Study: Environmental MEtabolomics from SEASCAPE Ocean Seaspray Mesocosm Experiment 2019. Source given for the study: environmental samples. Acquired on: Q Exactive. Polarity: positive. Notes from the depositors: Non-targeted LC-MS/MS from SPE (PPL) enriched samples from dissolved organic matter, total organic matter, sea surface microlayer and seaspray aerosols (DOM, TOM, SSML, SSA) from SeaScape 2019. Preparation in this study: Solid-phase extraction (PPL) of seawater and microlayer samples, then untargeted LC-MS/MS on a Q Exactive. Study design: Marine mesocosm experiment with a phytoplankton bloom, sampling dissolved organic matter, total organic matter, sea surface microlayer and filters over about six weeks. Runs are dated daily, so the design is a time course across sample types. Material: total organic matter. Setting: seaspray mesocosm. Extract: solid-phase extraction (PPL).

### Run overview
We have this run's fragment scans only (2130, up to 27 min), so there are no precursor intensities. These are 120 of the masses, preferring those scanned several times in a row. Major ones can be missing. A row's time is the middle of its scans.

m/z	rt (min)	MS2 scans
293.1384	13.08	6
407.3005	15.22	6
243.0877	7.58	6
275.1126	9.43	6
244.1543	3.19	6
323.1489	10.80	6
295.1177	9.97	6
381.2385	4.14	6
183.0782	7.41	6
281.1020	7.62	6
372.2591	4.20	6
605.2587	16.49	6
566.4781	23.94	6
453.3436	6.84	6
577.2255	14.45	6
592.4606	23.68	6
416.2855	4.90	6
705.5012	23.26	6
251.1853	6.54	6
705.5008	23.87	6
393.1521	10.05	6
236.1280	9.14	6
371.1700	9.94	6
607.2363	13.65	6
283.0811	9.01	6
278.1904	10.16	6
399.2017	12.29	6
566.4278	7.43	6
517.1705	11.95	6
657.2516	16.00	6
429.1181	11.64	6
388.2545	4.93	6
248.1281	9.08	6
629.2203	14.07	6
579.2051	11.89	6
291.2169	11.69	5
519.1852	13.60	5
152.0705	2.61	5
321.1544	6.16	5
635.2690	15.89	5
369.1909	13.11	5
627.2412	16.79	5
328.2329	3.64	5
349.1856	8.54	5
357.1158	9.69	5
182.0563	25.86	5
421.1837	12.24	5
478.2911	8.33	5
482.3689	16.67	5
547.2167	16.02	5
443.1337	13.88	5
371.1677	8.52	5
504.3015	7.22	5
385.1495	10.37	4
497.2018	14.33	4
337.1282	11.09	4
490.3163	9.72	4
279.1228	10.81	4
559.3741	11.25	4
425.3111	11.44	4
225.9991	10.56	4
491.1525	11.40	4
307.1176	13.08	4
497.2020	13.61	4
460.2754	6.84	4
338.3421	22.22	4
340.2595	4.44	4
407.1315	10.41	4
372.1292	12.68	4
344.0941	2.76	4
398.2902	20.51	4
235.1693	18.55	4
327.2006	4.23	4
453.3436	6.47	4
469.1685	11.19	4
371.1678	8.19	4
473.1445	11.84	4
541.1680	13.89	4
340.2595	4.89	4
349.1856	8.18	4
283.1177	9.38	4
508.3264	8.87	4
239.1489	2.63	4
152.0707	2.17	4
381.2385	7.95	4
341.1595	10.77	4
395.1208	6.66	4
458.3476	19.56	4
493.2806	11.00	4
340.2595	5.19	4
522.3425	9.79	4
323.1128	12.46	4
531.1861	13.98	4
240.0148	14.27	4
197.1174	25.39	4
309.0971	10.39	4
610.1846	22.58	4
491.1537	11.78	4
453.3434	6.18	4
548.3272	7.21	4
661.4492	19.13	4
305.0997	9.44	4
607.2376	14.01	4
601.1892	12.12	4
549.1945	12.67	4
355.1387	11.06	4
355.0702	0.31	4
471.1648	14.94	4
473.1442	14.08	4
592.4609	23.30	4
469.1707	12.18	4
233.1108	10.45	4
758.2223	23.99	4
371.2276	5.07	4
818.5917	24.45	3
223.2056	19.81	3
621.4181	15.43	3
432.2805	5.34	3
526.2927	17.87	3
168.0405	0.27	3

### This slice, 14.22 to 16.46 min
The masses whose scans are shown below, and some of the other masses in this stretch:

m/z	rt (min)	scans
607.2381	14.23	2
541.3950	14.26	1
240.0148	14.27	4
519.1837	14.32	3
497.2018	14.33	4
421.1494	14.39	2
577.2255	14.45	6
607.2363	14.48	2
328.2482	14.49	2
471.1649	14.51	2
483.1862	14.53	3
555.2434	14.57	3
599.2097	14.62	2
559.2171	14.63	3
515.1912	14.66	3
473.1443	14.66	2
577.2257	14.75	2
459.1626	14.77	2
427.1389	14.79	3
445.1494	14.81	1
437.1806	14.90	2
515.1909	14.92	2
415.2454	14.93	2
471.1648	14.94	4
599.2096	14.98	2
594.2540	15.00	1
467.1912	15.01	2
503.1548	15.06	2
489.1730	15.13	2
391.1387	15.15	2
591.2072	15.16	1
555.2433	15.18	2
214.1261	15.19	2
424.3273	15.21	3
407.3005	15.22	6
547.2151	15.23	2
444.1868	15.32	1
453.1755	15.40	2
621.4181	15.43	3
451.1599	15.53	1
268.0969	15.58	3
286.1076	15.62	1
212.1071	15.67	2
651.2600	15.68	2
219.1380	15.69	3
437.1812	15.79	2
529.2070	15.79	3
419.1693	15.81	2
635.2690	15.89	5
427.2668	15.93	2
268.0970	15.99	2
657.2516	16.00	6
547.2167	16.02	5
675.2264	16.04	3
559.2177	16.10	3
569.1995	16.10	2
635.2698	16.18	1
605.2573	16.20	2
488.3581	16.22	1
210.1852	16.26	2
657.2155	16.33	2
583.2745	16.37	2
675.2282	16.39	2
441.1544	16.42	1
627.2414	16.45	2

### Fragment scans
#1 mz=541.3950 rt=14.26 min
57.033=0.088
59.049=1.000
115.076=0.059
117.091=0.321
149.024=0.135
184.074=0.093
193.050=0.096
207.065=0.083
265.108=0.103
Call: [M+H]+ of C27H56O10; best candidate, uncertain: PPG (9), CC(O)COC(C)COC(C)COC(C)COC(C)COC(C)COC(C)COC(C)COC(C)CO. Estimated probability 0.59.
Chance of each structure for C27H56O10 [M+H]+: PPG (9), CC(O)COC(C)COC(C)COC(C)COC(C)COC(C)COC(C)COC(C)COC(C)CO, p=59%; none of these, p=41%

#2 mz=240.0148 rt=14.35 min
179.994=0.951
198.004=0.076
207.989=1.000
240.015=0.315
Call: Neutral losses: CH4O to 207.989, C2H4O2 to 179.994. [M+H]+ of C10H9NO2S2, probably methyl 2-(1,3-benzothiazol-2-ylsulfanyl)acetate, COC(=O)CSc1nc2ccccc2s1. Estimated probability 0.80. Class: Benzothiazoles.
Chance of each structure for C10H9NO2S2 [M+H]+: methyl 2-(1,3-benzothiazol-2-ylsulfanyl)acetate, COC(=O)CSc1nc2ccccc2s1, p=80%; none of these, p=20%

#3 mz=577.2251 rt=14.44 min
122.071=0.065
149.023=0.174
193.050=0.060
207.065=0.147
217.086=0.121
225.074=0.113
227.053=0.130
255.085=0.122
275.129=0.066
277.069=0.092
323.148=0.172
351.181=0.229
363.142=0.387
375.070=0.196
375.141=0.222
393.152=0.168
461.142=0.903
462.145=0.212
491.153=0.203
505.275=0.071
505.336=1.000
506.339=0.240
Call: Likely formula C27H38O12 ([M+Na]+, ion C27H38NaO12+). Estimated probability 0.89.

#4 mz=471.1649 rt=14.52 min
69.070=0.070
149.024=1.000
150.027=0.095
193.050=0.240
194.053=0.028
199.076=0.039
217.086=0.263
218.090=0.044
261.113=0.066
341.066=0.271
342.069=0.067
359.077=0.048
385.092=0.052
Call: Tentative composition C25H27O9+. Another ion of the same compound would help confirm this. Estimated probability 0.81.

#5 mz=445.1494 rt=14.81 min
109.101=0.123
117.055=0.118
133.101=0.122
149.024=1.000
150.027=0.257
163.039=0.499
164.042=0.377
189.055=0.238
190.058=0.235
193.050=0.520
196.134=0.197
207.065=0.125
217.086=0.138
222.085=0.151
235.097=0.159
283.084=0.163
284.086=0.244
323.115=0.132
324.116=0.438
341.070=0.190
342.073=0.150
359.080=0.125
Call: Likely formula C23H24O9 ([M+H]+, ion C23H25O9+). Estimated probability 0.95.

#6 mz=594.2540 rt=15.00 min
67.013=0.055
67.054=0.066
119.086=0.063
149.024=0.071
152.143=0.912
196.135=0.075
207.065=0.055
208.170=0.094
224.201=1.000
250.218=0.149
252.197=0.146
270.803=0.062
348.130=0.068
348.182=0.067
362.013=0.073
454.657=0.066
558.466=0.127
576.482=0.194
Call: Composition C29H40NO12+; not identified further. Another ion of the same compound would help confirm this. Estimated probability 0.93.

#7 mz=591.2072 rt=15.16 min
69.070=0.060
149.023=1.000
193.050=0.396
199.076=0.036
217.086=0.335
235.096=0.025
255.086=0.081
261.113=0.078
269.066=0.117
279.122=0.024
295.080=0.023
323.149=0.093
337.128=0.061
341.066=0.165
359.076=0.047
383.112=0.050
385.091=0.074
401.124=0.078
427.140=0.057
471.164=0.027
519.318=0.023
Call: Composition C29H35O13+; not identified further. Estimated probability 0.93.

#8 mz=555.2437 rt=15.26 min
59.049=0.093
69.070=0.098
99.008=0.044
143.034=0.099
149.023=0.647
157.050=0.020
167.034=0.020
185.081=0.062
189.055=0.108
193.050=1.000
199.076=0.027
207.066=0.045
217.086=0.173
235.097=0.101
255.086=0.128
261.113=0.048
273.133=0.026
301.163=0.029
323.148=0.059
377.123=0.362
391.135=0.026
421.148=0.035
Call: Tentative composition C27H39O12+. Estimated probability 0.82.

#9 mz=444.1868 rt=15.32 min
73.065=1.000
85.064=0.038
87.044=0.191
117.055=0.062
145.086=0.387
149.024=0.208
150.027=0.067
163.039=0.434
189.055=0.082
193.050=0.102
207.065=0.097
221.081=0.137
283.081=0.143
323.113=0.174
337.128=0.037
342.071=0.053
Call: Likely formula C20H26O10 ([M+NH4]+, ion C20H30NO10+). Estimated probability 0.98.

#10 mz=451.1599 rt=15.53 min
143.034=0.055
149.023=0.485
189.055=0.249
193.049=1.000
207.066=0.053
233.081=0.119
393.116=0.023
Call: Tentative composition C22H27O10+. Estimated probability 0.85.

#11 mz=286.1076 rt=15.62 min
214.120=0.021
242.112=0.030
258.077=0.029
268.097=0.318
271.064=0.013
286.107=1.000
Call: Composition C16H16NO4+; not identified further. Estimated probability 0.99. Class: Coumarins and derivatives.

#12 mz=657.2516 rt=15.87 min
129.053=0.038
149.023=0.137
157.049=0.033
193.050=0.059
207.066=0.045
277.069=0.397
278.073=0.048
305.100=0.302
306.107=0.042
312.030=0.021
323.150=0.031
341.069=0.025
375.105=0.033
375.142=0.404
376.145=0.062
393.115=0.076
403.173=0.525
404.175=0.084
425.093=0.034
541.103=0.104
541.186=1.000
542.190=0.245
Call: Likely formula C32H42O13 ([M+Na]+, ion C32H42NaO13+). Estimated probability 0.81.

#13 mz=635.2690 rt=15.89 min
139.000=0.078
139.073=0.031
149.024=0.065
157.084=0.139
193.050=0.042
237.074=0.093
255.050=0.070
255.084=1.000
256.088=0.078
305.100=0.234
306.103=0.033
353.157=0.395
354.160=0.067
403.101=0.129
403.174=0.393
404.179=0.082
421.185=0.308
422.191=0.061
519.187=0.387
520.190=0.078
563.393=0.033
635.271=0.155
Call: Tentative composition C30H44NaO13+. Estimated probability 0.59.

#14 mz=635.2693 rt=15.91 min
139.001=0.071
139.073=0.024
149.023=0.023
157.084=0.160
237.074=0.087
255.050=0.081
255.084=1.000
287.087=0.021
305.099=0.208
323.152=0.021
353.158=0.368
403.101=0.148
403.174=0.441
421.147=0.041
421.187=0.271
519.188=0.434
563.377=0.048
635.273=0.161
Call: Tentative composition C30H44NaO13+. Estimated probability 0.59.

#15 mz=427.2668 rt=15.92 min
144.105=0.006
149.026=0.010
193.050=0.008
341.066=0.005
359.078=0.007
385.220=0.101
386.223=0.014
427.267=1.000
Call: Neutral losses: C3H6 to 385.220. Likely formula C21H40O7 ([M+Na]+, ion C21H40NaO7+). Another ion of the same compound would help confirm this. Estimated probability 0.86.

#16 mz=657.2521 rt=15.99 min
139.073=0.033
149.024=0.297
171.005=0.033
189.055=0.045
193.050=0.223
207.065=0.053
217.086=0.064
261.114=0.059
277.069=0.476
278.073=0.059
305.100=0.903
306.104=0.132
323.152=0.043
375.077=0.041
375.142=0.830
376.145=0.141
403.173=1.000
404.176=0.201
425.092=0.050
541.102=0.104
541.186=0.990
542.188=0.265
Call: Likely formula C32H42O13 ([M+Na]+, ion C32H42NaO13+). Estimated probability 0.81.

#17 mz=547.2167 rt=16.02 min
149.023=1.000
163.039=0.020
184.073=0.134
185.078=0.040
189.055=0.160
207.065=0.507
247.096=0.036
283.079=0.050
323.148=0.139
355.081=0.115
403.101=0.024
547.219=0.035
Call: Tentative composition C28H35O11+. Estimated probability 0.58.

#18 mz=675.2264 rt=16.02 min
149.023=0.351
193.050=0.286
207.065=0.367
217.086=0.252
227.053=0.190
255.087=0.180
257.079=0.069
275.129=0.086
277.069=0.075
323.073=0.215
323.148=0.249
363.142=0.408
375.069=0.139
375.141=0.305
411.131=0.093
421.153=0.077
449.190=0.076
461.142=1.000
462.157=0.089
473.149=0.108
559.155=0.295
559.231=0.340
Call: Likely formula C31H40O15 ([M+Na]+, ion C31H40NaO15+). A better scan would help confirm this. Estimated probability 0.82.

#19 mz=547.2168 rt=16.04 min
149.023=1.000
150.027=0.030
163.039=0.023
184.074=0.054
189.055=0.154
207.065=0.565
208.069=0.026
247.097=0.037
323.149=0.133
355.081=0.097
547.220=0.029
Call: Tentative composition C28H35O11+. Estimated probability 0.58.

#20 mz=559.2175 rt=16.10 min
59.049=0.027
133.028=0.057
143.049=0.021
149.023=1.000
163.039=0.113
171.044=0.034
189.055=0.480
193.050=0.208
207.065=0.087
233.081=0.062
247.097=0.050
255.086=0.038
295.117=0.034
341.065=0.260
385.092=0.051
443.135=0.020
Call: Tentative composition C29H35O11+. Estimated probability 0.68.

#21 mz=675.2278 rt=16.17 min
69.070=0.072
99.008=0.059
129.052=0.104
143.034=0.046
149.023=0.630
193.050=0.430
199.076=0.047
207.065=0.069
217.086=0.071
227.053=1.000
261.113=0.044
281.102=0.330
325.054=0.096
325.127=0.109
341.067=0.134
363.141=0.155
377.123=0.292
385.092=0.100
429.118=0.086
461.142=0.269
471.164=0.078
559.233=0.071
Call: Likely formula C31H40O15 ([M+Na]+, ion C31H40NaO15+). A better scan would help confirm this. Estimated probability 0.76.

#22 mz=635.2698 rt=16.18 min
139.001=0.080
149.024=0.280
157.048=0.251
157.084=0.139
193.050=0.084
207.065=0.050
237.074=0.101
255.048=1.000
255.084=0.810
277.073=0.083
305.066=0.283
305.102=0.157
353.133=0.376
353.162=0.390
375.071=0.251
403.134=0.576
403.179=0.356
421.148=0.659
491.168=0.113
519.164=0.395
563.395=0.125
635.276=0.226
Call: Composition C32H43O13+; not identified further. Another ion of the same compound would help confirm this.

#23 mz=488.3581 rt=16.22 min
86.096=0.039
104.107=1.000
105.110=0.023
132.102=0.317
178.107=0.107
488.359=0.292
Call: Composition C26H50NO7+; not identified further. Estimated probability 0.91.

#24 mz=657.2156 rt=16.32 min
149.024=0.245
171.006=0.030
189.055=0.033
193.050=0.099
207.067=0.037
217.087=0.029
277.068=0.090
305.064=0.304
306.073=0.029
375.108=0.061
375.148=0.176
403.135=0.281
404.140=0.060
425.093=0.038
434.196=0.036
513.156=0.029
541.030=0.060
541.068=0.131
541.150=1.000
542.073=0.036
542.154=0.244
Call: Tentative composition C31H38NaO14+. A better scan would help confirm this.

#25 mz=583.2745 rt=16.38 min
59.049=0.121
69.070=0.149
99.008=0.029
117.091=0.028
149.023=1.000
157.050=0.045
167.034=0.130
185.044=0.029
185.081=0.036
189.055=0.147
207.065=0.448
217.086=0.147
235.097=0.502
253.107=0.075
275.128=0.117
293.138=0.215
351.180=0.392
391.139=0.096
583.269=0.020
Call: Likely formula C29H42O12 ([M+H]+, ion C29H43O12+). Another ion of the same compound would help confirm this. Estimated probability 0.87.

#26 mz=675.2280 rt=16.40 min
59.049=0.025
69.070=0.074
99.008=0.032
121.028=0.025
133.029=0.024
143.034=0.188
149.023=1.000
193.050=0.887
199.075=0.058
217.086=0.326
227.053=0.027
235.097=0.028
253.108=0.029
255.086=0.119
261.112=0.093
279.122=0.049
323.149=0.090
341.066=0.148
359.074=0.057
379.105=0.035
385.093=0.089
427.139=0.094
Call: Likely formula C31H40O15 ([M+Na]+, ion C31H40NaO15+). A better scan would help confirm this. Estimated probability 0.71.

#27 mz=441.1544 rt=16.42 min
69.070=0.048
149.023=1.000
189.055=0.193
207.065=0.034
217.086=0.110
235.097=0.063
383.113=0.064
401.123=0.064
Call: Tentatively pharacine, O=C1OCCCCOC(=O)c2ccc(cc2)C(=O)OCCCCOC(=O)c2ccc1cc2 or a related isomer (C24H24O8, [M+H]+). Estimated probability 0.51. Class: Benzene and substituted derivatives.

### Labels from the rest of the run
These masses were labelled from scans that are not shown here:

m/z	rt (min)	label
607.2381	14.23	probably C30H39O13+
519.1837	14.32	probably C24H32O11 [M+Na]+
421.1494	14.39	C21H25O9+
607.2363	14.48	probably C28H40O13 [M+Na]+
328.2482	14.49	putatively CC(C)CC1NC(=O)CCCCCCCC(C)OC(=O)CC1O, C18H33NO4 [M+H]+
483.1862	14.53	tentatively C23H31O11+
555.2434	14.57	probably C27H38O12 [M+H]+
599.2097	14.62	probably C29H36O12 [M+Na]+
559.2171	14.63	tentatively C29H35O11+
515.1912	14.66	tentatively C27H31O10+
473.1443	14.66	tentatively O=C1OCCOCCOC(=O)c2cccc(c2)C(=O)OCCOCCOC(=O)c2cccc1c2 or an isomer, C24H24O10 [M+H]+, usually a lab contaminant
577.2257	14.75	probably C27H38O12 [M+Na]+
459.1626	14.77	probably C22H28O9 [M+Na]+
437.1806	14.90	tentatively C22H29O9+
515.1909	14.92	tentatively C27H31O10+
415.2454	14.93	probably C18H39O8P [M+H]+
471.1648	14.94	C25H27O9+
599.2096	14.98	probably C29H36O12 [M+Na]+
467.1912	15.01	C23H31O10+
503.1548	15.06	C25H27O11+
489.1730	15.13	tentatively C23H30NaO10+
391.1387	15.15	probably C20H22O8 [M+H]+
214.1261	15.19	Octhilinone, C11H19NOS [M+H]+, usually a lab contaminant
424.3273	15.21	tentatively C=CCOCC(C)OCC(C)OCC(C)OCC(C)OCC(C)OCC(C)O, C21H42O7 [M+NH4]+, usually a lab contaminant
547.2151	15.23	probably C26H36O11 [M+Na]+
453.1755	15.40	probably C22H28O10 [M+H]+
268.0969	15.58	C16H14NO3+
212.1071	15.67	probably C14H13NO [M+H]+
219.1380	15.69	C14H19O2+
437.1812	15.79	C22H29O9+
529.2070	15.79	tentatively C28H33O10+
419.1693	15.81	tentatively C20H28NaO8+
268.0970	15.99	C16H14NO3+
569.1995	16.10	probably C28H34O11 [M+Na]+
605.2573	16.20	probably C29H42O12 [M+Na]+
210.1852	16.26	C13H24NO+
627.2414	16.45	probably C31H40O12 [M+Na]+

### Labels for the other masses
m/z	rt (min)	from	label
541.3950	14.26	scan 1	tentatively PPG (9), C27H56O10 [M+H]+, usually a lab contaminant
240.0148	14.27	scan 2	likely methyl 2-(1,3-benzothiazol-2-ylsulfanyl)acetate, C10H9NO2S2 [M+H]+, usually a lab contaminant
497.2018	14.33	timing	probably [M+H]+ of the molecule that gives 519.1837 (C24H32O11)
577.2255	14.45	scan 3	probably C27H38O12 [M+Na]+
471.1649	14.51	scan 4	tentatively C25H27O9+
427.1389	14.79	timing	probably [M+H-H2O]+ of the molecule that gives 445.1494 (C23H24O9)
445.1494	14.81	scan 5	probably C23H24O9 [M+H]+
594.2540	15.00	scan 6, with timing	probably [M+NH4]+ of the molecule that gives 599.2096 (C29H36O12)
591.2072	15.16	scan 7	C29H35O13+
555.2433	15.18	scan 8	tentatively C27H39O12+
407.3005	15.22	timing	probably [M+H]+ of the molecule that gives 424.3273 (tentatively C=CCOCC(C)OCC(C)OCC(C)OCC(C)OCC(C)OCC(C)O), usually a lab contaminant
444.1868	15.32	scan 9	probably C20H26O10 [M+NH4]+
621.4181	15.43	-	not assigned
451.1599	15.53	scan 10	tentatively C22H27O10+
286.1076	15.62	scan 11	C16H16NO4+
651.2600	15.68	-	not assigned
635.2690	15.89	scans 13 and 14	tentatively C30H44NaO13+
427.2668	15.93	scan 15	probably C21H40O7 [M+Na]+
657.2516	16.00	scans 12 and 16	probably C32H42O13 [M+Na]+
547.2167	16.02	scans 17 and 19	tentatively C28H35O11+
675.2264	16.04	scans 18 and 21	probably C31H40O15 [M+Na]+
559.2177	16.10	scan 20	tentatively C29H35O11+
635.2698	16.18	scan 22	probably C32H43O13+
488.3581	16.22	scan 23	C26H50NO7+
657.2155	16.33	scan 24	tentatively C31H38NaO14+
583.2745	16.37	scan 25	probably C29H42O12 [M+H]+
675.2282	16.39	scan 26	probably C31H40O15 [M+Na]+
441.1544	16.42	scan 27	tentatively pharacine or an isomer, C24H24O8 [M+H]+, usually a lab contaminant

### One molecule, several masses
- At 14.32 min, 2 masses probably come from one molecule, C24H32O11: 519.1837 [M+Na]+ and 497.2018 [M+H]+.
- At 14.81 min, 2 masses probably come from one molecule, C23H24O9: 445.1494 [M+H]+ and 427.1389 [M+H-H2O]+.
- At 14.98 min, 2 masses probably come from one molecule, C29H36O12: 599.2096 [M+Na]+ and 594.2540 [M+NH4]+.
- At 15.21 min, 2 masses probably come from one molecule, tentatively C=CCOCC(C)OCC(C)OCC(C)OCC(C)OCC(C)OCC(C)O (C21H42O7), usually a lab contaminant: 424.3273 [M+NH4]+ and 407.3005 [M+H]+.